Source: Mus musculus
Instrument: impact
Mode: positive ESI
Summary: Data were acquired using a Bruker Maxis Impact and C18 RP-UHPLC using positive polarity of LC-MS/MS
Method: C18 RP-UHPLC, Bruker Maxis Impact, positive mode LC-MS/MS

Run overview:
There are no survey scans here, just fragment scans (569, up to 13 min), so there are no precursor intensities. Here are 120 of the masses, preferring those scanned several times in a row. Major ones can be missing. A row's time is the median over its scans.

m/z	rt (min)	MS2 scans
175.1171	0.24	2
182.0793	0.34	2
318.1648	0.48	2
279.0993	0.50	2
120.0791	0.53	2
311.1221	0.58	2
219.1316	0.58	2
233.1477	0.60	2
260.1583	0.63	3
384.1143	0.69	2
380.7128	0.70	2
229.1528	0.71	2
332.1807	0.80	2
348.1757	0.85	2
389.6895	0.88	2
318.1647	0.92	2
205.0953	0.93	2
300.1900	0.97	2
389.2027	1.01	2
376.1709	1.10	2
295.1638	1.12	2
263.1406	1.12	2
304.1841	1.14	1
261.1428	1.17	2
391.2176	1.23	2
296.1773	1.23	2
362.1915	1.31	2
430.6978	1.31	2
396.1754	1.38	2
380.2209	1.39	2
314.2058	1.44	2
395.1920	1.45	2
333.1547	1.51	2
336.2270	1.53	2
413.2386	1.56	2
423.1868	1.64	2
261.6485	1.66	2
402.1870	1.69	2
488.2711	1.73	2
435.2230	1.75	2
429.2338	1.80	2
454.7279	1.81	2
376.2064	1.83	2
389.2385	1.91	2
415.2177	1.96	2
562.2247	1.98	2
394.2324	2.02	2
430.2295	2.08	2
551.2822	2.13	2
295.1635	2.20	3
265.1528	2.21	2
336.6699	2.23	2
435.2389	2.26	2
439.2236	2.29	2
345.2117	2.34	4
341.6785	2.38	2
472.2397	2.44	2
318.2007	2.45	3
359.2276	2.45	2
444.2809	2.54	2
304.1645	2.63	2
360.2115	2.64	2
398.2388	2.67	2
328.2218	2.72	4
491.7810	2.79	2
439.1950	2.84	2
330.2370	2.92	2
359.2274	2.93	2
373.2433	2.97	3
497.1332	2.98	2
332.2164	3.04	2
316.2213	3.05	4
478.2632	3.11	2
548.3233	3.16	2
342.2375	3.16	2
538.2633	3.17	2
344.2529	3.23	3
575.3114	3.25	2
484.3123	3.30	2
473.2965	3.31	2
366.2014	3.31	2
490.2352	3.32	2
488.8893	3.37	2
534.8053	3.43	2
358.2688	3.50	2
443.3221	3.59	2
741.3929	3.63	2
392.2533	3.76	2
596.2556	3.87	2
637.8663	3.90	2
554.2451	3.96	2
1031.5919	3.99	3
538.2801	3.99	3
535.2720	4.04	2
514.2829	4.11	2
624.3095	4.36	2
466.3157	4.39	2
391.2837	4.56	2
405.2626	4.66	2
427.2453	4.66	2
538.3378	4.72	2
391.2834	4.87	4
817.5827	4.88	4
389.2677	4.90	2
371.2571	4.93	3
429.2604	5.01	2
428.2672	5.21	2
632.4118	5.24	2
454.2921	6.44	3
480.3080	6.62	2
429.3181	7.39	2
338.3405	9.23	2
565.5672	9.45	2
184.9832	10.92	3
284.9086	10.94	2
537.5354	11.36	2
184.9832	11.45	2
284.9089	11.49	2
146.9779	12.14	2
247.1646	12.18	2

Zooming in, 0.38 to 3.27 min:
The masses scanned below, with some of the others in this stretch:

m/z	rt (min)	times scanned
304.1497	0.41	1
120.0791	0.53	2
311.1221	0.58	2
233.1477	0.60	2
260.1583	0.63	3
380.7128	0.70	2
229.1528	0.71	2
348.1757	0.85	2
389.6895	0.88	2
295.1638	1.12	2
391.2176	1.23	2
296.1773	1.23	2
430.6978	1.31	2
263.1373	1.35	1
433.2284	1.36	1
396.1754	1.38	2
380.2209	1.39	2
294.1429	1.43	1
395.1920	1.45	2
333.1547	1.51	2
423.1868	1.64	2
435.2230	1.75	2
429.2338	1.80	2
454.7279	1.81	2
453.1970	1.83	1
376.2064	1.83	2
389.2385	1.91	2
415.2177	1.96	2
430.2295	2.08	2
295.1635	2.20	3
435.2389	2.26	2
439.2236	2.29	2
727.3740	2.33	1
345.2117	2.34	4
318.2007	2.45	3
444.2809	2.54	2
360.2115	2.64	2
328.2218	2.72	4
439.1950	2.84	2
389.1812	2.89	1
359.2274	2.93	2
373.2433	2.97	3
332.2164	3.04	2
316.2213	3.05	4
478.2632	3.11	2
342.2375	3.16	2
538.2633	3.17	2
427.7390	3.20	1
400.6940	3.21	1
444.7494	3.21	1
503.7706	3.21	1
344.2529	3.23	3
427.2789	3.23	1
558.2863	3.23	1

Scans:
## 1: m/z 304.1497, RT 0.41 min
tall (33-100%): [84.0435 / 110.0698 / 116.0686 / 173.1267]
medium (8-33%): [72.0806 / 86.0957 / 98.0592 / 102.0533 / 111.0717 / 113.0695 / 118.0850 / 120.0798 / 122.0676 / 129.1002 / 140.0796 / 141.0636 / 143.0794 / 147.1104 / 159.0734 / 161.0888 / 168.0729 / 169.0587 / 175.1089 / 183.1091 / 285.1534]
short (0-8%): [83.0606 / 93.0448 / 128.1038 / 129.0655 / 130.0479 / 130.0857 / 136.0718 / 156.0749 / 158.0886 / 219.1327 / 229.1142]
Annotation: Ion C12H22N3O6+, likely [M+H]+ of C12H21N3O6; structure open.
Structure candidates for C12H21N3O6 [M+H]+, most likely first:
Gly-Glu-Val, CC(C)C(NC(=O)C(CCC(=O)O)NC(=O)CN)C(=O)O, p=23%
other, p=77%
Peaks:
72.0806: C4H10N+
83.0606: C4H7N2+
84.0435: C4H6NO+
86.0957: C5H12N+
93.0448: C5H5N2+
98.0592: C5H8NO+
102.0533: C4H8NO2+
110.0698: C5H8N3+ (loss of C7H14O6)
113.0695: C5H9N2O+ (loss of C7H13NO5)
116.0686: C5H10NO2+ (loss of C7H12N2O4)
118.0850: C5H12NO2+ (loss of C7H10N2O4)
129.0655: C5H9N2O2+ (loss of C7H13NO4)
129.1002: C6H13N2O+ (loss of C6H9NO5)
130.0479: C5H8NO3+ (loss of C7H14N2O3)
130.0857: C6H12NO2+ (loss of C6H10N2O4)
140.0796: C6H10N3O+ (loss of C6H12O5)
141.0636: C6H9N2O2+ (loss of C6H13NO4)
143.0794: C6H11N2O2+ (loss of C6H11NO4)
147.1104: C6H15N2O2+ (loss of C6H7NO4)
156.0749: C6H10N3O2+ (loss of C6H12O4)
159.0734: C6H11N2O3+ (loss of C6H11NO3)
169.0587: C7H9N2O3+ (loss of C5H13NO3)
173.1267: C8H17N2O2+ (loss of C4H5NO4)
219.1327: C9H19N2O4+ (loss of C3H3NO2)
229.1142: C10H17N2O4+ (loss of C2H5NO2)

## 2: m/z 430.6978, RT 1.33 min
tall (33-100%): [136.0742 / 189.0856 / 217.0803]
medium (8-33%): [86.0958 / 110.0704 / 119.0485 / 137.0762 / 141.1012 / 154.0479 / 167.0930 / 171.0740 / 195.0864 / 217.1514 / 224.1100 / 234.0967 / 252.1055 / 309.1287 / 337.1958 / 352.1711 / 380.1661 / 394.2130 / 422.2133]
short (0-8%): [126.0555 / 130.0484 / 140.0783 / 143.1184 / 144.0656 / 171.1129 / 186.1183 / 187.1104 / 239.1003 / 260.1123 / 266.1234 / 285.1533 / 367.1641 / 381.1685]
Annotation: Low-mass fragments fit 130.0484 C5H8NO3+, 86.0958 C5H12N+.

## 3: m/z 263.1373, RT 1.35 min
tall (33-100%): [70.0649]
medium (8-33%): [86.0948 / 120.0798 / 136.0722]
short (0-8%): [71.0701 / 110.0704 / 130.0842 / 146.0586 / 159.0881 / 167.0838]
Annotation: Likely Prolylyphenylalanine, O=C(O)C(Cc1ccccc1)NC(=O)C1CCCN1 or a close isomer (C14H18N2O3, [M+H]+).
Peaks:
70.0649: C4H8N+ (loss of C10H11NO3)
86.0948: C5H12N+ (loss of C9H7NO3)
130.0842: C6H12NO2+ (loss of C8H7NO)
146.0586: C9H8NO+ (loss of C5H11NO2)
167.0838: C13H11+

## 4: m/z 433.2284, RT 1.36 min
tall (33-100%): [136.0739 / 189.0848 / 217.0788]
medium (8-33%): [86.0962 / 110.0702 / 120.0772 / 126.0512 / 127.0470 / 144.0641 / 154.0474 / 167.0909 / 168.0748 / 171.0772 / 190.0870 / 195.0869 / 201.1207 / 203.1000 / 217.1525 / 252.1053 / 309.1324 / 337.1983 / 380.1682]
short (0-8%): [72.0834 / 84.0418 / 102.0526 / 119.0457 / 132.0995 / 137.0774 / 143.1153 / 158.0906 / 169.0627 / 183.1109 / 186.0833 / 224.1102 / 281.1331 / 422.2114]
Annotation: Ion C18H33N4O8+, likely [M+H]+ of C18H32N4O8; structure open.
Structure candidates for C18H32N4O8 [M+H]+, most likely first:
CC(C)C(NC(=O)C(NC(=O)C(CCC(=O)O)NC(=O)C(N)CO)C(C)C)C(=O)O (in silico), p=11%
CC(C)C(NC(=O)C(NC(=O)C(NC(=O)C(N)CC(=O)O)C(C)O)C(C)C)C(=O)O (in silico), p=3%
other, p=86%
Peaks:
86.0962: C5H12N+
110.0702: C5H8N3+
132.0995: C6H14NO2+
143.1153: C7H15N2O+
144.0641: C6H10NO3+
154.0474: C7H8NO3+
158.0906: C6H12N3O2+
168.0748: C7H10N3O2+
169.0627: C12H9O+
183.1109: C9H15N2O2+
189.0848: C7H13N2O4+
201.1207: C9H17N2O3+
203.1000: C8H15N2O4+
217.0788: C8H13N2O5+
217.1525: C10H21N2O3+
224.1102: C8H18NO6+
252.1053: C9H18NO7+ (loss of C9H15N3O)
309.1324: C16H21O6+

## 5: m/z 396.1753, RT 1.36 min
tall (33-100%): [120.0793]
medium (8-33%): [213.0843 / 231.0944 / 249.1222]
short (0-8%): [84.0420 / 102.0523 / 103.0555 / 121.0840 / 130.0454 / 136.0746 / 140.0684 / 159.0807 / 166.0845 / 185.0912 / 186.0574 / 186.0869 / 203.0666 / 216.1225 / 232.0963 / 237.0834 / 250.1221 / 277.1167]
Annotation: Tentatively Phe-Glu-Thr, CC(O)C(NC(=O)C(CCC(=O)O)NC(=O)C(N)Cc1ccccc1)C(=O)O or a related isomer (C18H25N3O7, [M+H]+).
Structure candidates for C18H25N3O7 [M+H]+, most likely first:
Phe-Glu-Thr, CC(O)C(NC(=O)C(CCC(=O)O)NC(=O)C(N)Cc1ccccc1)C(=O)O, p=40%
Glu-Phe-Thr, CC(O)C(NC(=O)C(Cc1ccccc1)NC(=O)C(N)CCC(=O)O)C(=O)O, p=20%
other, p=40%
Peaks:
213.0843: C9H13N2O4+ (loss of C9H13NO3)
231.0944: C9H15N2O5+ (loss of C9H11NO2)
249.1222: C13H17N2O3+ (loss of C5H9NO4)

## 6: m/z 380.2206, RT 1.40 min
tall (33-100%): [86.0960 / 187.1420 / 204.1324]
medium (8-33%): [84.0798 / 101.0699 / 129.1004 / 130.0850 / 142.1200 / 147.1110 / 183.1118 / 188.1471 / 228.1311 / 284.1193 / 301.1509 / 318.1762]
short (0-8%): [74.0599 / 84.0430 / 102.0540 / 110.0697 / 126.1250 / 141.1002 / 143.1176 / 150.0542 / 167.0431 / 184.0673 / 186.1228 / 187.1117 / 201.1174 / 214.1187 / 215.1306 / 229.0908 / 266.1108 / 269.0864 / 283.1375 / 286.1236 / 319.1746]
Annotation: Low-mass fragments fit 143.1176 C7H15N2O+, 102.0540 C4H8NO2+, 101.0699 C4H9N2O+, 86.0960 C5H12N+, 84.0798 C5H10N+, 74.0599 C3H8NO+. Commonly read as 86.0960 (leucine or isoleucine immonium), though other structures fit.

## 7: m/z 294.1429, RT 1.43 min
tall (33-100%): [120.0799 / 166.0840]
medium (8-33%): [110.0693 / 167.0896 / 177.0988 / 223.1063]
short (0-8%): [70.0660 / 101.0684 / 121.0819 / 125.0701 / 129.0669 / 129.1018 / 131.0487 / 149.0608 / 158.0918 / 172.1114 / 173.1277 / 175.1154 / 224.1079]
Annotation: Likely Ala-Gly-Phe, CC(N)C(=O)NCC(=O)NC(Cc1ccccc1)C(=O)O or a close isomer (C14H19N3O4, [M+H]+).
Peaks:
101.0684: C4H9N2O+ (loss of C10H11NO3)
110.0693: C5H8N3+ (loss of C9H12O4)
131.0487: C9H7O+ (loss of C5H13N3O3)
166.0840: C9H12NO2+ (loss of C5H8N2O2)
173.1277: C8H17N2O2+ (loss of C6H3NO2)
177.0988: C10H13N2O+ (loss of C4H7NO3)
223.1063: C11H15N2O3+ (loss of C3H5NO)

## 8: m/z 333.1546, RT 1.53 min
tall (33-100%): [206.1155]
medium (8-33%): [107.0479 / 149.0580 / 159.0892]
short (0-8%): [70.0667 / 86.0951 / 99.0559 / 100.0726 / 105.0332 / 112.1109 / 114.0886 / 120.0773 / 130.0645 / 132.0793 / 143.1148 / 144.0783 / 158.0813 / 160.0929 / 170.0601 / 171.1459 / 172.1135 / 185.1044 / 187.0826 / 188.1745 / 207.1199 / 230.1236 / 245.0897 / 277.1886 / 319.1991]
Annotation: Likely CC(N)C(=O)NC(Cc1c[nH]c2ccccc12)C(=O)NCC(=O)O or a close isomer (C16H20N4O4, [M+H]+). This scan alone may not settle the call.
Peaks:
86.0951: C5H12N+
107.0479: C7H7O+
132.0793: C9H10N+
144.0783: C10H10N+ (loss of C6H11N3O4)
149.0580: C9H9O2+ (loss of C7H12N4O2)
159.0892: C10H11N2+ (loss of C6H10N2O4)
206.1155: C12H16NO2+ (loss of C4H5N3O2)
245.0897: C13H13N2O3+ (loss of C3H8N2O)

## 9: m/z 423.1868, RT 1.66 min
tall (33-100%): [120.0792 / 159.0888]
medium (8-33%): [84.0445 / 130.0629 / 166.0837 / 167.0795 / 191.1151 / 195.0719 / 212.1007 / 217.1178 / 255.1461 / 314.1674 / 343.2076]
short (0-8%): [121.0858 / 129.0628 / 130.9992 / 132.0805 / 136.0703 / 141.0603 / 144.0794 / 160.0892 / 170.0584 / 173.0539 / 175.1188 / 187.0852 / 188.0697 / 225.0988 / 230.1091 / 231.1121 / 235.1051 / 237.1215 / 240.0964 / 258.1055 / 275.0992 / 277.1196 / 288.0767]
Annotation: Ion C19H27N4O7+, likely [M+H]+ of C19H26N4O7; structure open.
Structure candidates for C19H26N4O7 [M+H]+, most likely first:
Glu-Gln-Phe, NC(=O)CCC(NC(=O)C(N)CCC(=O)O)C(=O)NC(Cc1ccccc1)C(=O)O, p=15%
Gln-Glu-Phe, NC(=O)CCC(N)C(=O)NC(CCC(=O)O)C(=O)NC(Cc1ccccc1)C(=O)O, p=9%
other, p=76%
Peaks:
84.0445: C4H6NO+
121.0858: C5H13O3+
130.0629: C9H8N+
132.0805: C9H10N+
144.0794: C10H10N+
159.0888: C10H11N2+
166.0837: C9H12NO2+
167.0795: C8H11N2O2+
170.0584: C11H8NO+
187.0852: C11H11N2O+
188.0697: C11H10NO2+
191.1151: C11H15N2O+
212.1007: C9H14N3O3+
217.1178: C9H17N2O4+
230.1091: C9H16N3O4+ (loss of C10H11NO3)
231.1121: C13H15N2O2+ (loss of C6H12N2O5)
235.1051: C12H15N2O3+ (loss of C7H12N2O4)
240.0964: C10H14N3O4+ (loss of C9H13NO3)
255.1461: C16H19N2O+ (loss of C3H8N2O6)
275.0992: C14H15N2O4+ (loss of C5H12N2O3)
314.1674: C14H24N3O5+ (loss of C5H3NO2)

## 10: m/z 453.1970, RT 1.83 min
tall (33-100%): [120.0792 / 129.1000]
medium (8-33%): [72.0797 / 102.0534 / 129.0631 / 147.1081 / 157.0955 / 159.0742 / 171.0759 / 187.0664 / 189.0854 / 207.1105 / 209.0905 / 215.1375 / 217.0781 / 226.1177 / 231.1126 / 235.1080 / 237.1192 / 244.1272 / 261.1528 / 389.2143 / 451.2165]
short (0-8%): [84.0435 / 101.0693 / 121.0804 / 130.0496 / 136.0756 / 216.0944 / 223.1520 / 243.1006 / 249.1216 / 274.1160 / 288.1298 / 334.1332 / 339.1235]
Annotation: Low-mass fragments fit 102.0534 C4H8NO2+, 101.0693 C4H9N2O+, 84.0435 C4H6NO+, 72.0797 C4H10N+.

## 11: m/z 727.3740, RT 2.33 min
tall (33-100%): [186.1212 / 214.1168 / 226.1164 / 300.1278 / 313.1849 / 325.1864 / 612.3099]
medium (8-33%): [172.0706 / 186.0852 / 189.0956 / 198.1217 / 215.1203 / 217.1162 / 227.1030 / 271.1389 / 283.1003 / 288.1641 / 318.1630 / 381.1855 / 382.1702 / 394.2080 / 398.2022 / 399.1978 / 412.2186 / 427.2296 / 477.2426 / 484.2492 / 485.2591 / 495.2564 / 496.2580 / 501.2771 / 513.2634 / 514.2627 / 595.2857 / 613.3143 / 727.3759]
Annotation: Unknown.

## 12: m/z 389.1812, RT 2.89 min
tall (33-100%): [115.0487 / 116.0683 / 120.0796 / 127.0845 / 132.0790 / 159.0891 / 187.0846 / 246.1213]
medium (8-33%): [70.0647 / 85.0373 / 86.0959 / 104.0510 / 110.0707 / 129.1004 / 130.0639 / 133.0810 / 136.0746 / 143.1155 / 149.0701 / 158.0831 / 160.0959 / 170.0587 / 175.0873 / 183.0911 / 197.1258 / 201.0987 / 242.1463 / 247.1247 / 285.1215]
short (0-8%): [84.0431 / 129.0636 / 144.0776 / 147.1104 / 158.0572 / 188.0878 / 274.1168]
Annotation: Likely NC(CO)C(=O)NC(Cc1c[nH]c2ccccc12)C(=O)N1CCCC1C(=O)O or a close isomer (C19H24N4O5, [M+H]+).
Peaks:
70.0647: C4H8N+
84.0431: C4H6NO+
85.0373: C3H5N2O+
86.0959: C5H12N+
110.0707: C5H8N3+
115.0487: C4H7N2O2+
127.0845: C6H11N2O+
129.0636: C5H9N2O2+
129.1004: C6H13N2O+
130.0639: C9H8N+
132.0790: C9H10N+
143.1155: C7H15N2O+
147.1104: C6H15N2O2+
149.0701: C8H9N2O+
159.0891: C10H11N2+
160.0959: C7H14NO3+
170.0587: C11H8NO+
183.0911: C12H11N2+
187.0846: C11H11N2O+
197.1258: C10H17N2O2+ (loss of C9H8N2O3)
201.0987: C12H13N2O+ (loss of C7H12N2O4)
242.1463: C11H20N3O3+ (loss of C8H5NO2)
246.1213: C13H16N3O2+ (loss of C6H9NO3)
274.1168: C14H16N3O3+ (loss of C5H9NO2)
285.1215: C16H17N2O3+ (loss of C3H8N2O2)

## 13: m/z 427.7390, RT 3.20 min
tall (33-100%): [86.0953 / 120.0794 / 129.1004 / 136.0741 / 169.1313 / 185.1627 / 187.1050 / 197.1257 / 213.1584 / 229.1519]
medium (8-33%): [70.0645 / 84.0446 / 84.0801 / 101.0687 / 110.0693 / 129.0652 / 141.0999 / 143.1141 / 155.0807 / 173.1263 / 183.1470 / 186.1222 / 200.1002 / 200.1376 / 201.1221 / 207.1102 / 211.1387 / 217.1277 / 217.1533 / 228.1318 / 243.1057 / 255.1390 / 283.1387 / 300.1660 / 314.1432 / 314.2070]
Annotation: Low-mass fragments fit 101.0687 C4H9N2O+, 86.0953 C5H12N+, 84.0801 C5H10N+, 84.0446 C4H6NO+, 70.0645 C4H8N+. Commonly read as 86.0953 (leucine or isoleucine immonium), 70.0645 (proline immonium), though other structures fit.

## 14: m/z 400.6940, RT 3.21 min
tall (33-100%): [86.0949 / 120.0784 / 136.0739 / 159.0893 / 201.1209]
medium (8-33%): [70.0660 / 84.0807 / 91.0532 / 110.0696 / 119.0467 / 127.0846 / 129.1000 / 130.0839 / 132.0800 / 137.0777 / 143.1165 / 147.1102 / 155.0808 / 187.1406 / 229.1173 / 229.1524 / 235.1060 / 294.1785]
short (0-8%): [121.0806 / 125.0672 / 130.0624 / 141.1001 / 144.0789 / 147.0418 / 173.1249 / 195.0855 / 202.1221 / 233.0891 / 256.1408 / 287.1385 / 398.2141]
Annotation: Low-mass fragments fit 147.1102 C6H15N2O2+, 144.0789 C10H10N+, 132.0800 C9H10N+, 91.0532 C7H7+, 86.0949 C5H12N+, 84.0807 C5H10N+. Commonly read as 86.0949 (leucine or isoleucine immonium), though other structures fit.

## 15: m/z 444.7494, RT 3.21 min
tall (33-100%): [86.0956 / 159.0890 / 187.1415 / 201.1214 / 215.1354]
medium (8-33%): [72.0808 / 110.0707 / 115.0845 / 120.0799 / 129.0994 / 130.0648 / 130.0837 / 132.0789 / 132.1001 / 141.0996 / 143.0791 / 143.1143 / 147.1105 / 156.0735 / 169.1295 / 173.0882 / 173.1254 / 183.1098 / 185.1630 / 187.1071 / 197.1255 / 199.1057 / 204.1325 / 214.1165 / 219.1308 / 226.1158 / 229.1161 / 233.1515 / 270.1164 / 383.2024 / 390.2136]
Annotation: Low-mass fragments fit 147.1105 C6H15N2O2+, 130.0648 C9H8N+, 115.0845 C5H11N2O+, 86.0956 C5H12N+, 72.0808 C4H10N+. Commonly read as 86.0956 (leucine or isoleucine immonium), though other structures fit.

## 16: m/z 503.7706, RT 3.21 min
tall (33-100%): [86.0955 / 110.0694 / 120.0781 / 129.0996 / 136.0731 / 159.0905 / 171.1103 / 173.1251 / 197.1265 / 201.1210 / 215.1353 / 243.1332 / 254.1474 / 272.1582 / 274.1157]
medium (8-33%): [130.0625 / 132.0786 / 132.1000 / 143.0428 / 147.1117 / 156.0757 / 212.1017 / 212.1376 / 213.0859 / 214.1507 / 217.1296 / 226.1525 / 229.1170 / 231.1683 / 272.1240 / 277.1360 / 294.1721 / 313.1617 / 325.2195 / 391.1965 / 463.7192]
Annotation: Low-mass fragments fit 143.0428 C5H7N2O3+, 86.0955 C5H12N+. Commonly read as 86.0955 (leucine or isoleucine immonium), though other structures fit.

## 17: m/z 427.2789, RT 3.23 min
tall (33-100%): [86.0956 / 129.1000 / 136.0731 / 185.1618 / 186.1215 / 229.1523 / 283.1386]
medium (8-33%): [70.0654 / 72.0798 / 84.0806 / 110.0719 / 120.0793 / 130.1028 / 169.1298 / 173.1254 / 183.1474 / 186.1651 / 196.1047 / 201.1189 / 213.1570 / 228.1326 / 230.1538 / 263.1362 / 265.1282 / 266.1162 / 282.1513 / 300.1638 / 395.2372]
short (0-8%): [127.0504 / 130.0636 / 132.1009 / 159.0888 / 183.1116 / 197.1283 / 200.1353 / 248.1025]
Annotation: Low-mass fragments fit 130.0636 C9H8N+, 86.0956 C5H12N+, 84.0806 C5H10N+, 72.0798 C4H10N+, 70.0654 C4H8N+. Commonly read as 86.0956 (leucine or isoleucine immonium), though other structures fit.

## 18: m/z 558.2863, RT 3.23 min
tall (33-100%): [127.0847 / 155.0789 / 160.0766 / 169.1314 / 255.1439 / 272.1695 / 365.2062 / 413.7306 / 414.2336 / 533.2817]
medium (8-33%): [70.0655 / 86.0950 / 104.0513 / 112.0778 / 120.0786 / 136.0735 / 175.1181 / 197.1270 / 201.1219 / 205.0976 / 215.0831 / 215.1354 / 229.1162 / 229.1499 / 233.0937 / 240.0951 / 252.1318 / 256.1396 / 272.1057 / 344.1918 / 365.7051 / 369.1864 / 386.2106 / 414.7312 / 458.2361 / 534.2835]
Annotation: Tentative composition C22H49KNO12+. Another ion of the same compound would help confirm this.

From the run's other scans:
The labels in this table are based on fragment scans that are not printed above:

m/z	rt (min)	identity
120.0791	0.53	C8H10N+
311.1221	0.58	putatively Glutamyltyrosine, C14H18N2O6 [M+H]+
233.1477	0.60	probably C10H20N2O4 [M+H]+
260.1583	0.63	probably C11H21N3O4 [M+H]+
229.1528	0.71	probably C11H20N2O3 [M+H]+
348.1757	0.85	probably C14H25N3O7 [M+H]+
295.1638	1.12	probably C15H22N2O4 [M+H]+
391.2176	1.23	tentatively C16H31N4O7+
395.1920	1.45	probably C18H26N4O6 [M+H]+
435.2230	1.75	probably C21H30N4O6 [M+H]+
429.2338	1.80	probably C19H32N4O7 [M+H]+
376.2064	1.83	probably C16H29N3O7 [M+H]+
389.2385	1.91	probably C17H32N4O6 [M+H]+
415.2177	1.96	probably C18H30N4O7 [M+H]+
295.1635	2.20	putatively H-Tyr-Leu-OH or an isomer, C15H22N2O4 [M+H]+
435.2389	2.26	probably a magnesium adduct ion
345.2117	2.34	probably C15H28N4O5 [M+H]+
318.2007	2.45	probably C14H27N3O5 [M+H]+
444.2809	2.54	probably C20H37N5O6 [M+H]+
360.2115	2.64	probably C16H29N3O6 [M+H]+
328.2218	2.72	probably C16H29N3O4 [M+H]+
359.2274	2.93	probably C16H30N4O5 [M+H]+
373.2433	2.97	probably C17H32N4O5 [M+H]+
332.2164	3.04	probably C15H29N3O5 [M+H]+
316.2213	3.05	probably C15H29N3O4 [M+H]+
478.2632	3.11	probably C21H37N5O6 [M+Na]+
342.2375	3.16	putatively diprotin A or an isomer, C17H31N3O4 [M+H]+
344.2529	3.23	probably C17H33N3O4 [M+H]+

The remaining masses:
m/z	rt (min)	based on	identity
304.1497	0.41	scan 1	probably C12H21N3O6 [M+H]+
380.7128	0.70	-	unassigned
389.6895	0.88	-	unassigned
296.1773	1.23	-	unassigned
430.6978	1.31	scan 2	unassigned
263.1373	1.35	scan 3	likely Prolylyphenylalanine or an isomer, C14H18N2O3 [M+H]+
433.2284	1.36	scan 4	probably C18H32N4O8 [M+H]+
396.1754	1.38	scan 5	tentatively Phe-Glu-Thr or an isomer, C18H25N3O7 [M+H]+
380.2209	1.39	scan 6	unassigned
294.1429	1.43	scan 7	likely Ala-Gly-Phe or an isomer, C14H19N3O4 [M+H]+
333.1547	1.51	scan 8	likely CC(N)C(=O)NC(Cc1c[nH]c2ccccc12)C(=O)NCC(=O)O or an isomer, C16H20N4O4 [M+H]+
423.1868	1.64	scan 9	probably C19H26N4O7 [M+H]+
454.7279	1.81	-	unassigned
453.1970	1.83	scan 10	unassigned
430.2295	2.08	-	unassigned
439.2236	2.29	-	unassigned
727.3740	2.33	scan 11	unassigned
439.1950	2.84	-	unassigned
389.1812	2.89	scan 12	likely NC(CO)C(=O)NC(Cc1c[nH]c2ccccc12)C(=O)N1CCCC1C(=O)O or an isomer, C19H24N4O5 [M+H]+
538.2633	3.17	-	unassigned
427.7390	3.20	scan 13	unassigned
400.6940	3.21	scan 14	unassigned
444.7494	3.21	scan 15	unassigned
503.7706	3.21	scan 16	unassigned
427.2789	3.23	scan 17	unassigned
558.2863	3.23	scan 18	tentatively C22H49KNO12+